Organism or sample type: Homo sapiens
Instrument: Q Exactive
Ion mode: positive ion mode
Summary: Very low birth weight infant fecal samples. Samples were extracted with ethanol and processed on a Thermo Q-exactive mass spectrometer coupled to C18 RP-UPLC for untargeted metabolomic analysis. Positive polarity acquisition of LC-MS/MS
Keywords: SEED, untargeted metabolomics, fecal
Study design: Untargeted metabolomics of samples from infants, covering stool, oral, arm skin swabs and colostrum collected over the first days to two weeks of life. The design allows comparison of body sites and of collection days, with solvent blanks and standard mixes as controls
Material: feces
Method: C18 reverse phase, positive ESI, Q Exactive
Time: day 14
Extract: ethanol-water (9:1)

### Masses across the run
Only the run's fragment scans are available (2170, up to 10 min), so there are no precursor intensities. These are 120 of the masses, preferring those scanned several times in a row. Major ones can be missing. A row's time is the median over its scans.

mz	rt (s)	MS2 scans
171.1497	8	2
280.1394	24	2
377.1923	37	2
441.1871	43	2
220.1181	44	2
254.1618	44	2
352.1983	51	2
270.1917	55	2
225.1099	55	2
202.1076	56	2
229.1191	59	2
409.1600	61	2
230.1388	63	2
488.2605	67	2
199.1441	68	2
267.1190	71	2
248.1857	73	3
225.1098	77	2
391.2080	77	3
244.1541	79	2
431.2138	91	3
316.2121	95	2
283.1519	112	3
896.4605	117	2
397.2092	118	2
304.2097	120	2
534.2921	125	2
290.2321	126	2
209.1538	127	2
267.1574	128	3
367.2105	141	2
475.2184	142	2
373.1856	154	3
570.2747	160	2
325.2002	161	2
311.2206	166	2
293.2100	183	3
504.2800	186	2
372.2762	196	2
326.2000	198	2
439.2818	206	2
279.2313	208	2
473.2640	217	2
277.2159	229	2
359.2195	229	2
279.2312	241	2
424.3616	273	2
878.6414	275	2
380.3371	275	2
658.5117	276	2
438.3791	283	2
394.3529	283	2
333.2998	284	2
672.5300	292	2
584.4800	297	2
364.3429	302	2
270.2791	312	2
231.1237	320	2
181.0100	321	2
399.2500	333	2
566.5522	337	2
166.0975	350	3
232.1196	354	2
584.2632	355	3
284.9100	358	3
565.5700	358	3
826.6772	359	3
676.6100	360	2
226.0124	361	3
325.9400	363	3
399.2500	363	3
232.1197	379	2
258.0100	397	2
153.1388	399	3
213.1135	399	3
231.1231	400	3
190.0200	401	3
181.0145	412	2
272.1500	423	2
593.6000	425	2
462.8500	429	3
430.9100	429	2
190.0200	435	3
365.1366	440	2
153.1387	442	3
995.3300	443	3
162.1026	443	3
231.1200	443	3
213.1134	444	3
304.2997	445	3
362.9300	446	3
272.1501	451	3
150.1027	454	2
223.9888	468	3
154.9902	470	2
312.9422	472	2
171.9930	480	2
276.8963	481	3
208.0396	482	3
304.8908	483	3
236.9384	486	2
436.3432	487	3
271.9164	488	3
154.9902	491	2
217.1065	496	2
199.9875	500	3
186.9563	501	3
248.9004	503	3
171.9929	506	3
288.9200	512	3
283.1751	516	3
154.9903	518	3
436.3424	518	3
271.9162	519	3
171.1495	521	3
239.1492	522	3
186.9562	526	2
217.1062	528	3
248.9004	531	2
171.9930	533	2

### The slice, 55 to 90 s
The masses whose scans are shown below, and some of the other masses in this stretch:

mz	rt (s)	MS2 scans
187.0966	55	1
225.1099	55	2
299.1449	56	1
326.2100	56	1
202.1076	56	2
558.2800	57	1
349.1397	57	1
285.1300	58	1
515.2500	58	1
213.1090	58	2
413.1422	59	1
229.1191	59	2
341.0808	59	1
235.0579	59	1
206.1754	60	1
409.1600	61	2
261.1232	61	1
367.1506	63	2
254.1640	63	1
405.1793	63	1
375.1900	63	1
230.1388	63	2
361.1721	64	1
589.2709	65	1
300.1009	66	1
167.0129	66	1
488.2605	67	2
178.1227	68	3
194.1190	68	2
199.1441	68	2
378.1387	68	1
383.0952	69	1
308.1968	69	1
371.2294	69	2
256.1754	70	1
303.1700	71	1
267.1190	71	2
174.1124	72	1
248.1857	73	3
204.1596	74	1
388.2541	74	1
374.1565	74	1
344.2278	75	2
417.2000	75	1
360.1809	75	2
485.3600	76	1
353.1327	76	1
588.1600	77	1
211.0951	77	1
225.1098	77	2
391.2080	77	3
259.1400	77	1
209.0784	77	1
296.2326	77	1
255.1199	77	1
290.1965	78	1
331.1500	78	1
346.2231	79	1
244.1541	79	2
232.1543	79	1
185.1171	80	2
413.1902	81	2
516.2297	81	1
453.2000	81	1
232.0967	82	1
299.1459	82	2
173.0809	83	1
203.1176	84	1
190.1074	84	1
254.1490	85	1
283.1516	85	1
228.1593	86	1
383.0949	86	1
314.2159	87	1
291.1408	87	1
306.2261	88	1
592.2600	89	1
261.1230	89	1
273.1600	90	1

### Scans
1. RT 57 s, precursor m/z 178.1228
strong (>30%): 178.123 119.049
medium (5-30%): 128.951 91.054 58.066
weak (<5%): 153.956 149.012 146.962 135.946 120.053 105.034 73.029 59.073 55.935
Likely formula C11H16NO ([M]+, ion C11H16NO+). Confidence 0.83.
Structure candidates for C11H16NO [M]+, most likely first:
0.52 trimethyl(phenacyl)azanium, C[N+](C)(C)CC(=O)c1ccccc1
0.48 something else
Peaks:
m/z 58.066 C3H8N+
m/z 91.054 C7H7+ loss of C4H9NO
m/z 105.034 C7H5O+ loss of C4H11N
m/z 119.049 C8H7O+ loss of C3H9N
m/z 178.123 C11H16NO+ precursor

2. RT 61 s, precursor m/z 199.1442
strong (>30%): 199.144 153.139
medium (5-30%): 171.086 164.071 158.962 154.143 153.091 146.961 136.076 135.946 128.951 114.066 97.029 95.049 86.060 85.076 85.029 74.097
Likely formula C10H18N2O2 ([M+H]+, ion C10H19N2O2+). Confidence 0.82.
Peaks:
m/z 74.097 C4H12N+
m/z 85.029 C4H5O2+
m/z 85.076 C4H9N2+
m/z 86.060 C4H8NO+
m/z 95.049 C6H7O+
m/z 97.029 C5H5O2+
m/z 136.076 C8H10NO+
m/z 153.091 C9H13O2+ loss of CH6N2
m/z 153.139 C9H17N2+ loss of CH2O2
m/z 199.144 C10H19N2O2+ precursor

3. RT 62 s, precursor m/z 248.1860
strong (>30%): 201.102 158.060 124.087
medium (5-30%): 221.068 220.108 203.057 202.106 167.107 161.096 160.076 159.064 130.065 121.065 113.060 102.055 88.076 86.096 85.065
Ion formula probably C12H26NO4+. A better scan would help confirm this.

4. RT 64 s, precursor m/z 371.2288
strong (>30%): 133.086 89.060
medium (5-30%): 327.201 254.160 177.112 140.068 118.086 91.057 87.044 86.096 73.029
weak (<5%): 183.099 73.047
[M+H]+ of C16H34O9, probably Octaethylene glycol, OCCOCCOCCOCCOCCOCCOCCOCCO. A better scan would help confirm this. Confidence 0.81.
Structure candidates for C16H34O9 [M+H]+, most likely first:
0.81 Octaethylene glycol, OCCOCCOCCOCCOCCOCCOCCOCCO
0.19 something else
Peaks:
m/z 73.029 C3H5O2+
m/z 87.044 C4H7O2+
m/z 89.060 C4H9O2+
m/z 133.086 C6H13O3+
m/z 177.112 C8H17O4+
m/z 327.201 C14H31O8+ loss of C2H4O

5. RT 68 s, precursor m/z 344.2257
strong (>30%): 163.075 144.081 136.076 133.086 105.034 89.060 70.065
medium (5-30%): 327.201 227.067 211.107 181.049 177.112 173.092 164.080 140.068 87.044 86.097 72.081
Ion formula probably C14H34NO8+. A better scan would help confirm this. Confidence 0.86.
Peaks:
m/z 87.044 C4H7O2+
m/z 89.060 C4H9O2+
m/z 105.034 C7H5O+
m/z 133.086 C6H13O3+
m/z 163.075 C10H11O2+
m/z 177.112 C8H17O4+
m/z 327.201 C14H31O8+ loss of NH3

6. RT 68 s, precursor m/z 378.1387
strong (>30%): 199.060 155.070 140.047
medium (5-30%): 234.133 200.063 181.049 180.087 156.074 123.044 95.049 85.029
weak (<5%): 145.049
[M+NH4]+ of C15H20O10: Glucosyringic acid, COc1cc(C(=O)O)cc(OC)c1OC1OC(CO)C(O)C(O)C1O, or an isomer much like it. Confidence 0.94. Likely class: Tannins.
Structure candidates for C15H20O10 [M+NH4]+, most likely first:
0.40 Glucosyringic acid, COc1cc(C(=O)O)cc(OC)c1OC1OC(CO)C(O)C(O)C1O
0.12 Benzoic acid + 1O, 2MeO, O-Hex, COc1cc(C(=O)OC2OC(CO)C(O)C(O)C2O)cc(OC)c1O
0.48 something else
Peaks:
m/z 85.029 C4H5O2+
m/z 95.049 C6H7O+
m/z 123.044 C7H7O2+
m/z 140.047 C7H8O3+•
m/z 145.049 C6H9O4+
m/z 155.070 C8H11O3+
m/z 180.087 C6H14NO5+
m/z 181.049 C9H9O4+
m/z 199.060 C9H11O5+
m/z 234.133 C10H20NO5+

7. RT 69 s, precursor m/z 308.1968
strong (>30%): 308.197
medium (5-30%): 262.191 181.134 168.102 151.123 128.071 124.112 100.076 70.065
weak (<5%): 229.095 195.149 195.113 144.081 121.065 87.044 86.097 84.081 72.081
Likely formula C16H25N3O3 ([M+H]+, ion C16H26N3O3+). Confidence 0.72.
Peaks:
m/z 70.065 C4H8N+
m/z 72.081 C4H10N+
m/z 84.081 C5H10N+
m/z 86.097 C5H12N+
m/z 87.044 C4H7O2+
m/z 100.076 C5H10NO+
m/z 121.065 C8H9O+
m/z 124.112 C8H14N+
m/z 128.071 C6H10NO2+
m/z 144.081 C10H10N+
m/z 151.123 C9H15N2+
m/z 168.102 C9H14NO2+
m/z 181.134 C10H17N2O+
m/z 195.113 C10H15N2O2+
m/z 195.149 C11H19N2O+
m/z 262.191 C15H24N3O+ loss of CH2O2
m/z 308.197 C16H26N3O3+ precursor

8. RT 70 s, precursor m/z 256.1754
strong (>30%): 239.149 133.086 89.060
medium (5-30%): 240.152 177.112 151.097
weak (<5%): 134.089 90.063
[M+NH4]+ of C10H22O6: pentaethylene glycol, OCCOCCOCCOCCOCCO. Confidence 0.91. Likely class: Organooxygen compounds.
Structure candidates for C10H22O6 [M+NH4]+, most likely first:
0.91 pentaethylene glycol, OCCOCCOCCOCCOCCO
0.09 something else
Peaks:
m/z 89.060 C4H9O2+
m/z 133.086 C6H13O3+
m/z 151.097 C6H15O4+
m/z 177.112 C8H17O4+
m/z 239.149 C10H23O6+ loss of NH3

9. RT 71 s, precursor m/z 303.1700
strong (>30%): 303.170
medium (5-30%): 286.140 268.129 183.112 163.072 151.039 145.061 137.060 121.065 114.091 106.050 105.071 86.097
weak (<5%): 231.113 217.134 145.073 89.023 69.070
Likely formula C17H22N2O3 ([M+H]+, ion C17H23N2O3+). Confidence 0.86.
Structure candidates for C17H19NO3 [M+NH4]+, most likely first:
0.10 Norcodeine, COc1ccc2c3c1OC1C(O)C=CC4C(C2)NCCC341
0.04 hydromorphone, CN1CCC23c4c5ccc(O)c4OC2C(=O)CCC3C1C5
0.86 something else
Peaks:
m/z 69.070 C5H9+
m/z 86.097 C5H12N+
m/z 89.023 C3H5O3+
m/z 105.071 C8H9+
m/z 106.050 C3H8NO3+
m/z 114.091 C6H12NO+
m/z 121.065 C8H9O+
m/z 137.060 C8H9O2+
m/z 145.061 C5H9N2O3+
m/z 151.039 C8H7O3+
m/z 183.112 C9H15N2O2+
m/z 217.134 C13H17N2O+ loss of C4H6O2
m/z 231.113 C13H15N2O2+ loss of C4H8O
m/z 303.170 C17H23N2O3+ precursor

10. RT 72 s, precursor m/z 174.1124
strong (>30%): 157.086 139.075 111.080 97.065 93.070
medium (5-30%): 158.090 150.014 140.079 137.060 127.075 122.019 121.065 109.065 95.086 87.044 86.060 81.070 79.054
The ion is C8H16NO3+. Confidence 1.00.
Peaks:
m/z 79.054 C6H7+
m/z 81.070 C6H9+ loss of C2H7NO3
m/z 87.044 C4H7O2+ loss of C4H9NO
m/z 93.070 C7H9+
m/z 95.086 C7H11+ loss of CH5NO3
m/z 97.065 C6H9O+ loss of C2H7NO2
m/z 109.065 C7H9O+
m/z 111.080 C7H11O+ loss of CH5NO2
m/z 121.065 C8H9O+ loss of 2 H2O + NH3
m/z 127.075 C7H11O2+ loss of CH5NO
m/z 139.075 C8H11O2+ loss of H2O + NH3
m/z 157.086 C8H13O3+ loss of NH3

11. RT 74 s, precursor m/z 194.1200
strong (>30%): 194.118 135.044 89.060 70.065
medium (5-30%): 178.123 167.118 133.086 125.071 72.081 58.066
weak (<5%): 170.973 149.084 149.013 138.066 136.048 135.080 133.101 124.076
Likely formula C11H15NO2 ([M+H]+, ion C11H16NO2+). Confidence 0.84.
Peaks:
m/z 58.066 C3H8N+
m/z 70.065 C4H8N+
m/z 72.081 C4H10N+
m/z 124.076 C7H10NO+ loss of C4H6O
m/z 133.101 C10H13+ loss of CH3NO2
m/z 135.044 C8H7O2+ loss of C3H9N
m/z 135.080 C9H11O+ loss of C2H5NO
m/z 194.118 C11H16NO2+ precursor

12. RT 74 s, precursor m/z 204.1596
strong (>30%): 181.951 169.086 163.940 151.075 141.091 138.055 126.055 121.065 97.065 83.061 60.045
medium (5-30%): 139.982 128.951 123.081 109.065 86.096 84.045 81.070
Ion formula probably C10H22NO3+. Much of the strong signal is not assigned to this ion.

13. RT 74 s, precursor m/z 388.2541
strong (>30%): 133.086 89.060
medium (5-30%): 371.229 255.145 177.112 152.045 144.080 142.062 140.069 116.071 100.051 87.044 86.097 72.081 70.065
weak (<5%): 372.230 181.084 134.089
The ion is C16H38NO9+. Confidence 0.99.
Peaks:
m/z 87.044 C4H7O2+
m/z 89.060 C4H9O2+
m/z 133.086 C6H13O3+
m/z 177.112 C8H17O4+
m/z 255.145 C10H23O7+
m/z 371.229 C16H35O9+ loss of NH3

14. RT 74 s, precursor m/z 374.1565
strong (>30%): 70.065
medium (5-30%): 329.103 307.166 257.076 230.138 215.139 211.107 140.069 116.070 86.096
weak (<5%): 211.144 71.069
Formula candidates: C15H24N3O8+ 0.11. Fragments with one fitting formula: 116.070 C5H10NO2+, 86.096 C5H12N+, 70.065 C4H8N+. Often a marker: 70.065 (proline immonium); isomers are possible.

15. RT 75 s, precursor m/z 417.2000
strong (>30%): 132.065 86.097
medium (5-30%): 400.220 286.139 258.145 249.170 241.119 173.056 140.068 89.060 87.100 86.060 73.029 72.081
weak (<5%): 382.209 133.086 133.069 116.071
Likely formula C17H28N4O8 ([M+H]+, ion C17H29N4O8+). Confidence 0.96. Likely class: Carboxylic acids and derivatives.
Structure candidates for C17H28N4O8 [M+H]+, most likely first:
0.15 CCC(C)C(NC(=O)C(CC(=O)O)NC(=O)CN)C(=O)N1CC(O)CC1C(=O)O (in silico)
0.04 CC(C)CC(NC(=O)C(CC(=O)O)NC(=O)CN)C(=O)N1CC(O)CC1C(=O)O (in silico)
0.81 something else
Peaks:
m/z 72.081 C4H10N+
m/z 73.029 C3H5O2+
m/z 86.060 C4H8NO+
m/z 86.097 C5H12N+
m/z 89.060 C4H9O2+
m/z 116.071 C5H10NO2+
m/z 132.065 C5H10NO3+
m/z 133.086 C6H13O3+
m/z 173.056 C6H9N2O4+
m/z 241.119 C11H17N2O4+
m/z 258.145 C11H20N3O4+
m/z 286.139 C12H20N3O5+

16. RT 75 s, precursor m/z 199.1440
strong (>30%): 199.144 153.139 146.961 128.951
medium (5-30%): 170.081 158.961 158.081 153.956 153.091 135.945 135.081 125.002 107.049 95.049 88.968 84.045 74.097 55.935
Likely formula C10H18N2O2 ([M+H]+, ion C10H19N2O2+).

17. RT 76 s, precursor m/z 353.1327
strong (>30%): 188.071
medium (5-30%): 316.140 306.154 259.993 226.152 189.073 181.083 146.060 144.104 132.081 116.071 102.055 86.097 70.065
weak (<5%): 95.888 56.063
Formula candidates: C14H22N2NaO7+ 0.09. Fragments with one fitting formula: 132.081 C9H10N+, 116.071 C5H10NO2+, 102.055 C4H8NO2+, 86.097 C5H12N+, 70.065 C4H8N+.

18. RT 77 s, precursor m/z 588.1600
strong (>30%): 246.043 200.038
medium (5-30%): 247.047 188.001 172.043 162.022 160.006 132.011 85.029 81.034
Fragments with one fitting formula: 85.029 C4H5O2+, 81.034 C5H5O+.

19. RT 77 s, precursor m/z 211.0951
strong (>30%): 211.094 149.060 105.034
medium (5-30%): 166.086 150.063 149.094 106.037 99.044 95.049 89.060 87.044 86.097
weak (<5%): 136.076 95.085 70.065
Ion formula probably C11H15O4+. This spectrum alone may not be enough to confirm it. Confidence 0.72.
Structure candidates for C11H14O4 [M+H]+, most likely first:
0.47 2-(2-Hydroxyethoxy)ethyl benzoate, O=C(OCCOCCO)c1ccccc1
0.53 something else
Peaks:
m/z 87.044 C4H7O2+
m/z 89.060 C4H9O2+
m/z 95.049 C6H7O+
m/z 95.085 C7H11+
m/z 99.044 C5H7O2+
m/z 105.034 C7H5O+
m/z 149.060 C9H9O2+ loss of C2H6O2

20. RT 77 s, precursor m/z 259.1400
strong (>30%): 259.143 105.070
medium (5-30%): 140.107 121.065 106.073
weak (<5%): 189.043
Formula candidates: C10H19N4O4+ 0.23. Fragments with one fitting formula: 105.070 C8H9+.

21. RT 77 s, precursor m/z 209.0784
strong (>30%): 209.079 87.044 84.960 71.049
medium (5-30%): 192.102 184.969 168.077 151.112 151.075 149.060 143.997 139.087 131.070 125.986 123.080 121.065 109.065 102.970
Fragments with one fitting formula: 87.044 C4H7O2+, 71.049 C4H7O+.

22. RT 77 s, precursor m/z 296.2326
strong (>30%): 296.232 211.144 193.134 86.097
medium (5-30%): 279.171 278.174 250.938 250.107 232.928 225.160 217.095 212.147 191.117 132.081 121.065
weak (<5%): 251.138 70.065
Ion formula probably C16H30N3O2+. Confidence 0.61.
Peaks:
m/z 70.065 C4H8N+
m/z 86.097 C5H12N+
m/z 121.065 C8H9O+
m/z 132.081 C9H10N+
m/z 193.134 C11H17N2O+
m/z 211.144 C11H19N2O2+ loss of C5H11N
m/z 225.160 C12H21N2O2+ loss of C4H9N
m/z 296.232 C16H30N3O2+ precursor

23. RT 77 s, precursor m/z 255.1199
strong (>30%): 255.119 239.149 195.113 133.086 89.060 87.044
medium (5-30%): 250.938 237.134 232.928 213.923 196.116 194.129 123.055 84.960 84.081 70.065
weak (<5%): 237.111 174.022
Fragments with one fitting formula: 89.060 C4H9O2+, 87.044 C4H7O2+, 84.081 C5H10N+. Often a marker: 89.060 (polyethylene glycol unit), 84.081 (lysine or pipecolate immonium); isomers are possible.

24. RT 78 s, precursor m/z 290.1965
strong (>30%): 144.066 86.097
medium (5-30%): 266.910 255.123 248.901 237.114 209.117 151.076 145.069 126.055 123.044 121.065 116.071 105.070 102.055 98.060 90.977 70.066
Ion formula probably C14H28NO5+. Confidence 0.59.
Peaks:
m/z 70.066 C4H8N+
m/z 86.097 C5H12N+
m/z 98.060 C5H8NO+
m/z 102.055 C4H8NO2+
m/z 105.070 C8H9+
m/z 116.071 C5H10NO2+
m/z 121.065 C8H9O+
m/z 123.044 C7H7O2+
m/z 126.055 C6H8NO2+
m/z 144.066 C6H10NO3+
m/z 151.076 C9H11O2+
m/z 209.117 C12H17O3+

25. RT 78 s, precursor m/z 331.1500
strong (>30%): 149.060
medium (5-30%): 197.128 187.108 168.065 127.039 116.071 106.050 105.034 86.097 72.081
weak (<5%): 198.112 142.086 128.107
Formula candidates: C14H23N2O7+ 0.43. Fragments with one fitting formula: 116.071 C5H10NO2+, 106.050 C3H8NO3+, 86.097 C5H12N+, 72.081 C4H10N+.

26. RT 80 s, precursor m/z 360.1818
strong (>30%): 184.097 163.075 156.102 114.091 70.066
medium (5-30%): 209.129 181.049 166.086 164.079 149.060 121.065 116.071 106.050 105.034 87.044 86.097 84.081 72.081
Ion formula probably C20H26NO5+. Confidence 0.65.
Peaks:
m/z 70.066 C4H8N+
m/z 72.081 C4H10N+
m/z 84.081 C5H10N+
m/z 86.097 C5H12N+
m/z 87.044 C4H7O2+
m/z 105.034 C7H5O+
m/z 106.050 C3H8NO3+
m/z 114.091 C6H12NO+
m/z 116.071 C5H10NO2+
m/z 121.065 C8H9O+
m/z 149.060 C9H9O2+
m/z 156.102 C8H14NO2+
m/z 163.075 C10H11O2+
m/z 166.086 C9H12NO2+
m/z 181.049 C9H9O4+
m/z 184.097 C9H14NO3+

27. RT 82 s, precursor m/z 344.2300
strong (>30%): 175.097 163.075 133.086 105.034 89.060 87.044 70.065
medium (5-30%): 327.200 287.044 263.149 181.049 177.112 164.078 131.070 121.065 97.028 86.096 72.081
The ion is C14H34NO8+. Confidence 1.00. Likely class: Organooxygen compounds.
Peaks:
m/z 87.044 C4H7O2+
m/z 89.060 C4H9O2+
m/z 97.028 C5H5O2+
m/z 105.034 C7H5O+
m/z 121.065 C8H9O+
m/z 131.070 C6H11O3+
m/z 133.086 C6H13O3+
m/z 163.075 C10H11O2+
m/z 175.097 C8H15O4+
m/z 177.112 C8H17O4+
m/z 263.149 C12H23O6+
m/z 327.200 C14H31O8+ loss of NH3

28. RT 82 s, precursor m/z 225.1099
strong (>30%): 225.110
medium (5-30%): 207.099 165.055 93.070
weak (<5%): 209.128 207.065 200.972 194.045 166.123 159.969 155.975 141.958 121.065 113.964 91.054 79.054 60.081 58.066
Neutral losses: H2O to 207.099. Fragments with one fitting formula: 60.081 C3H10N+, 58.066 C3H8N+.

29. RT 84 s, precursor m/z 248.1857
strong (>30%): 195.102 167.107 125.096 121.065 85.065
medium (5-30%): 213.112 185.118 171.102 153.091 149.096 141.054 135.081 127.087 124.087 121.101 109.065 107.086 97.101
Likely formula C12H22O4 ([M+NH4]+, ion C12H26NO4+). Confidence 0.91.
Peaks:
m/z 85.065 C5H9O+
m/z 97.101 C7H13+
m/z 107.086 C8H11+
m/z 109.065 C7H9O+
m/z 121.065 C8H9O+
m/z 121.101 C9H13+
m/z 125.096 C8H13O+
m/z 135.081 C9H11O+
m/z 149.096 C10H13O+
m/z 153.091 C9H13O2+
m/z 167.107 C10H15O2+
m/z 171.102 C9H15O3+
m/z 185.118 C10H17O3+

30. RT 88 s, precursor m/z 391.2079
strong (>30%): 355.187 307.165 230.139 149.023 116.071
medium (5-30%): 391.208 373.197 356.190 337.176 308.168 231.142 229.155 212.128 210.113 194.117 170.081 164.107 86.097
Likely formula C17H30N2O8 ([M+H]+, ion C17H31N2O8+). Confidence 0.97. Likely class: Carboxylic acids and derivatives.
Structure candidates for C17H30N2O8 [M+H]+, most likely first:
0.15 CC(C)CC(NCC(=O)C(O)C(O)C(O)CO)C(=O)N1CCCC1C(=O)O (in silico)
0.85 something else
Peaks:
m/z 86.097 C5H12N+
m/z 116.071 C5H10NO2+
m/z 149.023 C8H5O3+
m/z 164.107 C10H14NO+
m/z 170.081 C8H12NO3+
m/z 194.117 C11H16NO2+
m/z 210.113 C11H16NO3+
m/z 212.128 C11H18NO3+
m/z 229.155 C11H21N2O3+
m/z 230.139 C11H20NO4+
m/z 307.165 C16H23N2O4+
m/z 337.176 C17H25N2O5+ loss of 3 H2O
m/z 355.187 C17H27N2O6+ loss of 2 H2O
m/z 373.197 C17H29N2O7+ loss of H2O
m/z 391.208 C17H31N2O8+ precursor

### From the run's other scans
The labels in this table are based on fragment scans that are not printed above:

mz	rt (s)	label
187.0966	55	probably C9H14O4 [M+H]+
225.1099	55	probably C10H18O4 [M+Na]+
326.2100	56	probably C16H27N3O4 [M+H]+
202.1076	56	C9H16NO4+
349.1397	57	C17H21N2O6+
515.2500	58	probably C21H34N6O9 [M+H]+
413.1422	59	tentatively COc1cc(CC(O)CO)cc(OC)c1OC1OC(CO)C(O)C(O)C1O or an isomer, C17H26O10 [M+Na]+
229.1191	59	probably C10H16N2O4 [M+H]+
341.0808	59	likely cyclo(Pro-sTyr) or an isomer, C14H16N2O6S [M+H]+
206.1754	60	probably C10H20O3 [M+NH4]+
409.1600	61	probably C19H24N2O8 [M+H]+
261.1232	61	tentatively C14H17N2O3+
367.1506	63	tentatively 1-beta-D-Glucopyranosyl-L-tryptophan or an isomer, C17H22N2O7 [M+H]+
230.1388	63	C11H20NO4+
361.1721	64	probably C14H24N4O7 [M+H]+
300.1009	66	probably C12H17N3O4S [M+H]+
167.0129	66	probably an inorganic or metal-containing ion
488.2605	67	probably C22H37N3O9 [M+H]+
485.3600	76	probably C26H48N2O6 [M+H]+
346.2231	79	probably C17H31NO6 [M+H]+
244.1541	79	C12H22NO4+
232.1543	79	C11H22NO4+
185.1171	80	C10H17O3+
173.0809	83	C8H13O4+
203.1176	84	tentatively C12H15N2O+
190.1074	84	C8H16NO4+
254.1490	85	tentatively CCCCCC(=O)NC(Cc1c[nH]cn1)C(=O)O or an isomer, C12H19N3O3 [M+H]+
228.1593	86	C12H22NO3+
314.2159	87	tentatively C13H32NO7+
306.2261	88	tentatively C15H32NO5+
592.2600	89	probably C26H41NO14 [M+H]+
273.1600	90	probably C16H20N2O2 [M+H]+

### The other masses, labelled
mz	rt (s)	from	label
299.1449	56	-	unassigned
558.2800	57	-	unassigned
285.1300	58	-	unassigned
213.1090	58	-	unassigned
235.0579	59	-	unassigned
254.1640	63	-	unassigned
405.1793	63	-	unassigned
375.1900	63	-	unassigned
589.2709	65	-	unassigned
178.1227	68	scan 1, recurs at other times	probably C11H16NO [M]+ (perhaps background, or a peak's tail)
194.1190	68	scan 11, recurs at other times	probably C11H15NO2 [M+H]+ (perhaps background, or a peak's tail)
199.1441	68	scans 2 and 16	probably C10H18N2O2 [M+H]+
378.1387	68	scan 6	Glucosyringic acid or an isomer, C15H20O10 [M+NH4]+
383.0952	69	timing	probably [M+Na]+ of the molecule that gives 378.1387 (Glucosyringic acid or an isomer)
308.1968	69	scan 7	probably C16H25N3O3 [M+H]+
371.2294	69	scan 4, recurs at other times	likely Octaethylene glycol, C16H34O9 [M+H]+, usually a lab contaminant (perhaps background, or a peak's tail)
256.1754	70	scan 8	pentaethylene glycol, C10H22O6 [M+NH4]+, usually a lab contaminant
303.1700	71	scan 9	probably C17H22N2O3 [M+H]+
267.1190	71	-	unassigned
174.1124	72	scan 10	C8H16NO3+
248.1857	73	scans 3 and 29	probably C12H22O4 [M+NH4]+
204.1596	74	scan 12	tentatively C10H22NO3+ (the spectrum may be mixed)
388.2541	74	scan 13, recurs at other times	C16H38NO9+ (perhaps background, or a peak's tail)
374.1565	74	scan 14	unassigned
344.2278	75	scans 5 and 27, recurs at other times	tentatively C14H34NO8+ (perhaps background, or a peak's tail)
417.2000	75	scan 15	probably C17H28N4O8 [M+H]+
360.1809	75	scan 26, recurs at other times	tentatively C20H26NO5+ (perhaps background, or a peak's tail)
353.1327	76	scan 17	unassigned
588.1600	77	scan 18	unassigned
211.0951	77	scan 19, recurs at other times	tentatively C11H15O4+ (perhaps background, or a peak's tail)
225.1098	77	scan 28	unassigned
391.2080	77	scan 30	probably C17H30N2O8 [M+H]+
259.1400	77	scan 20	unassigned
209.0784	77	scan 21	unassigned
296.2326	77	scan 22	tentatively C16H30N3O2+
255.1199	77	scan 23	unassigned
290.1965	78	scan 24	tentatively C14H28NO5+
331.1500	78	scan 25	unassigned
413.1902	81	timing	probably [M+Na]+ of the molecule that gives 391.2080 (C17H30N2O8)
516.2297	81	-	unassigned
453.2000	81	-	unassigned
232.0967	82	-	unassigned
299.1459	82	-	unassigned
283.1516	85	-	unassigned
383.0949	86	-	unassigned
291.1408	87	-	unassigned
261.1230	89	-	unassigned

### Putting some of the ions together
- At 68 s, 2 masses probably come from one molecule, Glucosyringic acid or an isomer (C15H20O10): 378.1387 [M+NH4]+ and 383.0952 [M+Na]+.
- At 77 s, 2 masses probably come from one molecule, C17H30N2O8: 391.2080 [M+H]+ and 413.1902 [M+Na]+.